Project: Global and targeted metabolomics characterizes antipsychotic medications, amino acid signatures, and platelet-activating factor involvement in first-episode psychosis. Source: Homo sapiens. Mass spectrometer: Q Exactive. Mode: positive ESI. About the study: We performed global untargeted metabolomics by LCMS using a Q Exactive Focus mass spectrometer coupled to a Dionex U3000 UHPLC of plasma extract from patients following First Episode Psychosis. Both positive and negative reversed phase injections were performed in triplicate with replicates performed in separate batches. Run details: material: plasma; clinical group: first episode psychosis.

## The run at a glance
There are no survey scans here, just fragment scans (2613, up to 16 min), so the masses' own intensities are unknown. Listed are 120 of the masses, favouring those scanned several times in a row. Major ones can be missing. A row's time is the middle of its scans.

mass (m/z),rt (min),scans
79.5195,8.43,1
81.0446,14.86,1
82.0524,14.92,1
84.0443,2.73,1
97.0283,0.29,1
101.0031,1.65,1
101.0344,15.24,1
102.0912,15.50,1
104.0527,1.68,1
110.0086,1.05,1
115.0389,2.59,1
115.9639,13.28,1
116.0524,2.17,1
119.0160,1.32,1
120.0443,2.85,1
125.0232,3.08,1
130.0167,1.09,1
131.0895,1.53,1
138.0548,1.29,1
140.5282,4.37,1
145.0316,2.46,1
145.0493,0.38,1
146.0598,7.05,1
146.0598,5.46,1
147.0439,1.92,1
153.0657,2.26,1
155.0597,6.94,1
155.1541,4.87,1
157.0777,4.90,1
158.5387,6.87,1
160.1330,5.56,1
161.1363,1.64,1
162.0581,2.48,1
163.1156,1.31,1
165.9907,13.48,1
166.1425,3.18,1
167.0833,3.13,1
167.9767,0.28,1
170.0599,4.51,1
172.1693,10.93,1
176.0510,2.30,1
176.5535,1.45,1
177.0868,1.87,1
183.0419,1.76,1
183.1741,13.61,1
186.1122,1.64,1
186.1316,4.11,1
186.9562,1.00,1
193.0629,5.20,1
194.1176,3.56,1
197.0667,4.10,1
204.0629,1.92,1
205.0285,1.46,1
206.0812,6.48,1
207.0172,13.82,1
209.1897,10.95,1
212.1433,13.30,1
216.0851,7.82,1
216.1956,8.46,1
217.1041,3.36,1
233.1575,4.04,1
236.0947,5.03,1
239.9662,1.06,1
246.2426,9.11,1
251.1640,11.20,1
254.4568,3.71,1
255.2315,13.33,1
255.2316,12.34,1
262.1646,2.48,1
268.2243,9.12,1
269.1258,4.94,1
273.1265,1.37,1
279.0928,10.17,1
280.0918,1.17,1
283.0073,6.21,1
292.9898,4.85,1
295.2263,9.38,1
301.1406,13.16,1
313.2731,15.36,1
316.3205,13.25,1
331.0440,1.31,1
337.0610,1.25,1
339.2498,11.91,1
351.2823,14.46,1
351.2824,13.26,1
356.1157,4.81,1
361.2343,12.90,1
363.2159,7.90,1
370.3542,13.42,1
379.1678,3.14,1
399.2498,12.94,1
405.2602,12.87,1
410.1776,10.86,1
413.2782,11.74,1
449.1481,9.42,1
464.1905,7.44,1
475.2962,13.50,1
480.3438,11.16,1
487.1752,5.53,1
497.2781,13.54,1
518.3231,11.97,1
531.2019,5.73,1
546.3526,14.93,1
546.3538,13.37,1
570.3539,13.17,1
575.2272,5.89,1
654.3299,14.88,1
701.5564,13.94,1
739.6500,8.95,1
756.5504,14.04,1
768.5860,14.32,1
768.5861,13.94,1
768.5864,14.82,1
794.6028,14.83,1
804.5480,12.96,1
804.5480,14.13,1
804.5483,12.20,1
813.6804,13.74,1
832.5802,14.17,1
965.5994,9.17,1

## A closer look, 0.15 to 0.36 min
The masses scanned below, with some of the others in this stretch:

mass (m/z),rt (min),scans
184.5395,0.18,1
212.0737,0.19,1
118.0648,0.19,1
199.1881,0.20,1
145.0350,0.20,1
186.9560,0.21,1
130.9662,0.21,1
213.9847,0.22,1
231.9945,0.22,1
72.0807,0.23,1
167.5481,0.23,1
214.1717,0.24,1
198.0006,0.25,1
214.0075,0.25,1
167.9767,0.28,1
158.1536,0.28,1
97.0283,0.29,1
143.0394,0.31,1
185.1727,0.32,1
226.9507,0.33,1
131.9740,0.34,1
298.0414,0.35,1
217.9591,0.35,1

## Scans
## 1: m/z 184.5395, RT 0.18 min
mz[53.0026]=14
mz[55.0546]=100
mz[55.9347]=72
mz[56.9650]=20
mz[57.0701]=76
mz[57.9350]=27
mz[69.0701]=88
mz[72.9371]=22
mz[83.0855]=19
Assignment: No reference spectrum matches. No formula scored well.

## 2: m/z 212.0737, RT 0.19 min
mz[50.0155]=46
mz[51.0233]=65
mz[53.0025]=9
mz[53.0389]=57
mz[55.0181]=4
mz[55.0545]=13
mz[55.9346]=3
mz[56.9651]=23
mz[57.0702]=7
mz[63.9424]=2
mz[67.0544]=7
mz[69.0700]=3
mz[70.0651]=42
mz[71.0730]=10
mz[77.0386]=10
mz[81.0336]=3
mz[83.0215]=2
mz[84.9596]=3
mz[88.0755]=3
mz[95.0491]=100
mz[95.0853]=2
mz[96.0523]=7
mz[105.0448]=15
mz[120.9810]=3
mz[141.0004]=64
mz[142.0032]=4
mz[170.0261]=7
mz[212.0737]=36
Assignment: Ion formula probably C10H14NO2S+.
Candidates for C10H13NO2S [M+H]+, with the chance of each: 1-(benzenesulfonyl)pyrrolidine, O=S(=O)(c1ccccc1)N1CCCC1 44% | none of these 56%
Peaks: 50.0155 C4H2+• | 51.0233 C4H3+ | 53.0025 C3HO+ | 53.0389 C4H5+ | 55.0545 C4H7+ | 57.0702 C4H9+ | 67.0544 C5H7+ | 70.0651 C4H8N+ | 77.0386 C6H5+ | 95.0491 C6H7O+ | 141.0004 C6H5O2S+ | 170.0261 C7H8NO2S+ | 212.0737 precursor

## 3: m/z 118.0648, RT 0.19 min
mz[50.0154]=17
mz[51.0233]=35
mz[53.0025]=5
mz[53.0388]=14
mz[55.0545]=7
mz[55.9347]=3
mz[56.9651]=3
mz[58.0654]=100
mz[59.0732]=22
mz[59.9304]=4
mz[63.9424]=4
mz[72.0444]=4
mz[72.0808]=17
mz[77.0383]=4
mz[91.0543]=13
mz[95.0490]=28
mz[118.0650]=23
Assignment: The ion is C8H8N+.

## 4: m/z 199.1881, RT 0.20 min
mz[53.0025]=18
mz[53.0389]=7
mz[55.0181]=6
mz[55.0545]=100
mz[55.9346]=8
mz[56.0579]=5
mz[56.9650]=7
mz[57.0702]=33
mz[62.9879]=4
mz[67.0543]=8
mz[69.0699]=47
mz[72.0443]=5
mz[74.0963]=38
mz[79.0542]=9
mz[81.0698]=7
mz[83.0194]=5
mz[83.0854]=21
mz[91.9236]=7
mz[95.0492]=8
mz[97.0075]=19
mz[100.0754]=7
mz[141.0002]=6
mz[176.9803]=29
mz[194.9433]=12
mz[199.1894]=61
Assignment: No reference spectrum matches. No formula scored well. Low-mass fragments fit 74.0963 C4H12N+.

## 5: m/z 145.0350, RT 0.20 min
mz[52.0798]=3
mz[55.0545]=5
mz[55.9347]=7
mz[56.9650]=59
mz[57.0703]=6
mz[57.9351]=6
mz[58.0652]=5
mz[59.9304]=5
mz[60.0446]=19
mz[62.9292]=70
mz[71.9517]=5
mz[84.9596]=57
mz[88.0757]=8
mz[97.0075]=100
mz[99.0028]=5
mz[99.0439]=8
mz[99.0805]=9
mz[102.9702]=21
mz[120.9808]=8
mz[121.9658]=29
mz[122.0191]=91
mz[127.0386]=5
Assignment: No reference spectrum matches. No formula scored well. Low-mass fragments fit 99.0439 C5H7O2+.

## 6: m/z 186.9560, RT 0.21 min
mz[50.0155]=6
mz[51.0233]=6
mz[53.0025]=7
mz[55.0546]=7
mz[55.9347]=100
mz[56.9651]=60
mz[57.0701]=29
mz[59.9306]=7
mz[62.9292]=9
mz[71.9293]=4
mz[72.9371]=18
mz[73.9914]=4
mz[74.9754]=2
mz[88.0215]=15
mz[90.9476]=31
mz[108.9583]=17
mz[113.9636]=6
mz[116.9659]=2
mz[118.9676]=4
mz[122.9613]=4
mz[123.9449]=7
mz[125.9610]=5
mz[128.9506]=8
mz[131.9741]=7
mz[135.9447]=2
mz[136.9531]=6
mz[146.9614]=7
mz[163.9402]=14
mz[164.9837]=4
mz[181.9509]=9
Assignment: Reads as inorganic or metal-containing ion.

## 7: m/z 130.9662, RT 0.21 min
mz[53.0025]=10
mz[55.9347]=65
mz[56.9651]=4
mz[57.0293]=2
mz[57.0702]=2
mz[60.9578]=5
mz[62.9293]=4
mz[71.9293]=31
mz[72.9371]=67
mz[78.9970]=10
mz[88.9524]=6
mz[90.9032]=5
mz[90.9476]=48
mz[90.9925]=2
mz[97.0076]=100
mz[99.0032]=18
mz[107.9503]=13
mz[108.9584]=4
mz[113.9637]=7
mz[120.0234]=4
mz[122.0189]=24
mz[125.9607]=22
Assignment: Reads as inorganic or metal-containing ion.

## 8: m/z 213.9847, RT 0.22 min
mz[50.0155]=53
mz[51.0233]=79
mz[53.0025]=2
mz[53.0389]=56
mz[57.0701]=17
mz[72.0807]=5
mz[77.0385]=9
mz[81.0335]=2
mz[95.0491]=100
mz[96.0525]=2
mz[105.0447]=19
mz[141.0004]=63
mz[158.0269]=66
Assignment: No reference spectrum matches. No formula scored well.

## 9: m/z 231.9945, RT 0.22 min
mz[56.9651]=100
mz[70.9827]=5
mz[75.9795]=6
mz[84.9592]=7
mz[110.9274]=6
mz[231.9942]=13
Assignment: Reads as inorganic or metal-containing ion. A better scan would help confirm this.

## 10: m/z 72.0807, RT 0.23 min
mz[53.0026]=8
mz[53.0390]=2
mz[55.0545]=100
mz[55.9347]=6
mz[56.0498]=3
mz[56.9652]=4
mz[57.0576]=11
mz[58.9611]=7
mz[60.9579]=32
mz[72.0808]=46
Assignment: C4H10N+; most likely C4H9N as [M+H]+. No structure assigned.
Candidates for C4H9N [M+H]+, with the chance of each: Pyrrolidine, C1CCNC1 12% | 2,3-dimethylaziridine, CC1NC1C 4% | 2,2-dimethylaziridine, CC1(C)CN1 4% | butan-2-imine, CCC(C)=N 3% | none of these 77%
Peaks: 55.0545 C4H7+ | 72.0808 precursor

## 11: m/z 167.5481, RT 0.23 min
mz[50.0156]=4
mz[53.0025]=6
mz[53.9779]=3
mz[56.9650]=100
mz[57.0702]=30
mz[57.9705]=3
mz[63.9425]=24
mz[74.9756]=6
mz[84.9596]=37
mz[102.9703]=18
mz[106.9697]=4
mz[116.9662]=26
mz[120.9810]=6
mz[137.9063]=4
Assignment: Reads as inorganic or metal-containing ion.

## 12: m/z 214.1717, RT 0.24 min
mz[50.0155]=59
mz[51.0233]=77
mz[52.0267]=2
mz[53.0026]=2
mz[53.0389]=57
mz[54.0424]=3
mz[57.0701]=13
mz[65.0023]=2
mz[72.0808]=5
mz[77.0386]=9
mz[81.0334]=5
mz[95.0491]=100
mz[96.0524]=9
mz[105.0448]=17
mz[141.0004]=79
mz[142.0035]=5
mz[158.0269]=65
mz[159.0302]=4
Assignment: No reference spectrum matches. No formula scored well.

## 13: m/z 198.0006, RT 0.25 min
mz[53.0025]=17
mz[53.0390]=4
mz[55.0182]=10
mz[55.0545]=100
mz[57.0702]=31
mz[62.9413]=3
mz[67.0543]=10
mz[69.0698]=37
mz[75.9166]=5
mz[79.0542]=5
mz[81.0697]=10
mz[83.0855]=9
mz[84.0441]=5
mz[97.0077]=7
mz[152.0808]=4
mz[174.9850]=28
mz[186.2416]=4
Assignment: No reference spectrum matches. No formula scored well.

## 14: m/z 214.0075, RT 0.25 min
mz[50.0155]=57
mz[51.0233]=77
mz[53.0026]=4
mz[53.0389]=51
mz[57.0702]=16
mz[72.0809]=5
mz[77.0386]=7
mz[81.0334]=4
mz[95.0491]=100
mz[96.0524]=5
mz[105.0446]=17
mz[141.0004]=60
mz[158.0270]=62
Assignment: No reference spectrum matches. No formula scored well.

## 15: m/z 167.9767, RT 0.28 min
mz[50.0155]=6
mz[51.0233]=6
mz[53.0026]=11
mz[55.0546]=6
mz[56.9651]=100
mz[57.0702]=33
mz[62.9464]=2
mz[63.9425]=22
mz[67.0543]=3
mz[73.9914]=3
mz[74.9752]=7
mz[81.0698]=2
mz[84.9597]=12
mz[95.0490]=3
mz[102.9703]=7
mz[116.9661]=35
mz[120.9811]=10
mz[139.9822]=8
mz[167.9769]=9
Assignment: Reads as inorganic or metal-containing ion.

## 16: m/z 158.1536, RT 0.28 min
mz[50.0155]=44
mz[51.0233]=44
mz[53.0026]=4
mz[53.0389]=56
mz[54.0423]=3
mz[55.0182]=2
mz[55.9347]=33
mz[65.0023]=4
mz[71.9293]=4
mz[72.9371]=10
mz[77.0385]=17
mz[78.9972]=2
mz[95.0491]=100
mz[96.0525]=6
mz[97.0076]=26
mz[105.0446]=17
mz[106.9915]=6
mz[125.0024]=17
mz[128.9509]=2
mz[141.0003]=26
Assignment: Ion formula probably C9H20NO+. This spectrum alone may not be enough to confirm it. Much of the strong signal is not assigned to this ion.

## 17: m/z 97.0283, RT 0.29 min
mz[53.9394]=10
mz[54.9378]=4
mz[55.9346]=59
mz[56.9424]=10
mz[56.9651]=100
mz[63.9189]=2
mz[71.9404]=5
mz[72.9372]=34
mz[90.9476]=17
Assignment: Reads as inorganic or metal-containing ion.

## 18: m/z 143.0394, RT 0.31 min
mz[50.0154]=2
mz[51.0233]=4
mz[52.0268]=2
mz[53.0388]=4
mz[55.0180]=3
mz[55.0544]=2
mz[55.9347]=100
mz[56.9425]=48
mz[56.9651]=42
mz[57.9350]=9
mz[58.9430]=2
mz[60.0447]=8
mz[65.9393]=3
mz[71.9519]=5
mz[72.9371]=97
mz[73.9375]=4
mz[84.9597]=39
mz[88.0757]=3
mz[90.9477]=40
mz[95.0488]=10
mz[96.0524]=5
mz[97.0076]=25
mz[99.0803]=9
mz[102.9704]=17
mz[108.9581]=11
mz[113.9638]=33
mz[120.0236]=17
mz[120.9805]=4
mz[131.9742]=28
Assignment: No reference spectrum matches. No formula scored well.

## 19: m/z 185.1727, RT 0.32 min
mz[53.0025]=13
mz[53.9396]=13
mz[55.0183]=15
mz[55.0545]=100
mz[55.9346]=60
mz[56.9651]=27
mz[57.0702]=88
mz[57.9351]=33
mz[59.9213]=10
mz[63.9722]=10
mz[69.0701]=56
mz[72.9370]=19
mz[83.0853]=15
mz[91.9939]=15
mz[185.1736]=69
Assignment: The ion is C11H22NO+. What was isolated is the M+1 isotope of that ion.

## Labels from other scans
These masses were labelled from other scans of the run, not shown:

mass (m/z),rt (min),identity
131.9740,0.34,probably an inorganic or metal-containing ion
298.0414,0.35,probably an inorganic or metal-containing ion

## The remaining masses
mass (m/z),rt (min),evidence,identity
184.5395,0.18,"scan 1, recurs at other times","unknown (perhaps background, or a peak's tail)"
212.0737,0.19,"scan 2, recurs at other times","tentatively C10H14NO2S+ (perhaps background, or a peak's tail)"
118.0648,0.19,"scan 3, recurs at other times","probably C8H8N+ (perhaps background, or a peak's tail)"
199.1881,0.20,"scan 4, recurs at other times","unknown (perhaps background, or a peak's tail)"
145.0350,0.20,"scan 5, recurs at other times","unknown (perhaps background, or a peak's tail)"
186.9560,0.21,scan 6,probably an inorganic or metal-containing ion
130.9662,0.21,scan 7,probably an inorganic or metal-containing ion
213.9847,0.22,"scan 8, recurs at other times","unknown (perhaps background, or a peak's tail)"
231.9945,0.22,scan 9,probably an inorganic or metal-containing ion
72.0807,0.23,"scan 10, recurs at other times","probably C4H9N [M+H]+ (perhaps background, or a peak's tail)"
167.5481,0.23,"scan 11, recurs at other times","probably an inorganic or metal-containing ion (perhaps background, or a peak's tail)"
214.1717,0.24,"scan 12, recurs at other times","unknown (perhaps background, or a peak's tail)"
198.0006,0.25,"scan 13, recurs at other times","unknown (perhaps background, or a peak's tail)"
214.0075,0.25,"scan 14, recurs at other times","unknown (perhaps background, or a peak's tail)"
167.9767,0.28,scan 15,probably an inorganic or metal-containing ion
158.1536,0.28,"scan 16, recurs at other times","tentatively C9H20NO+ (the spectrum may be mixed) (perhaps background, or a peak's tail)"
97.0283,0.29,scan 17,probably an inorganic or metal-containing ion
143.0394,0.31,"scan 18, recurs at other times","unknown (perhaps background, or a peak's tail)"
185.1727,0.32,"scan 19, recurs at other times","perhaps an isotope peak of C11H22NO+ (perhaps background, or a peak's tail)"
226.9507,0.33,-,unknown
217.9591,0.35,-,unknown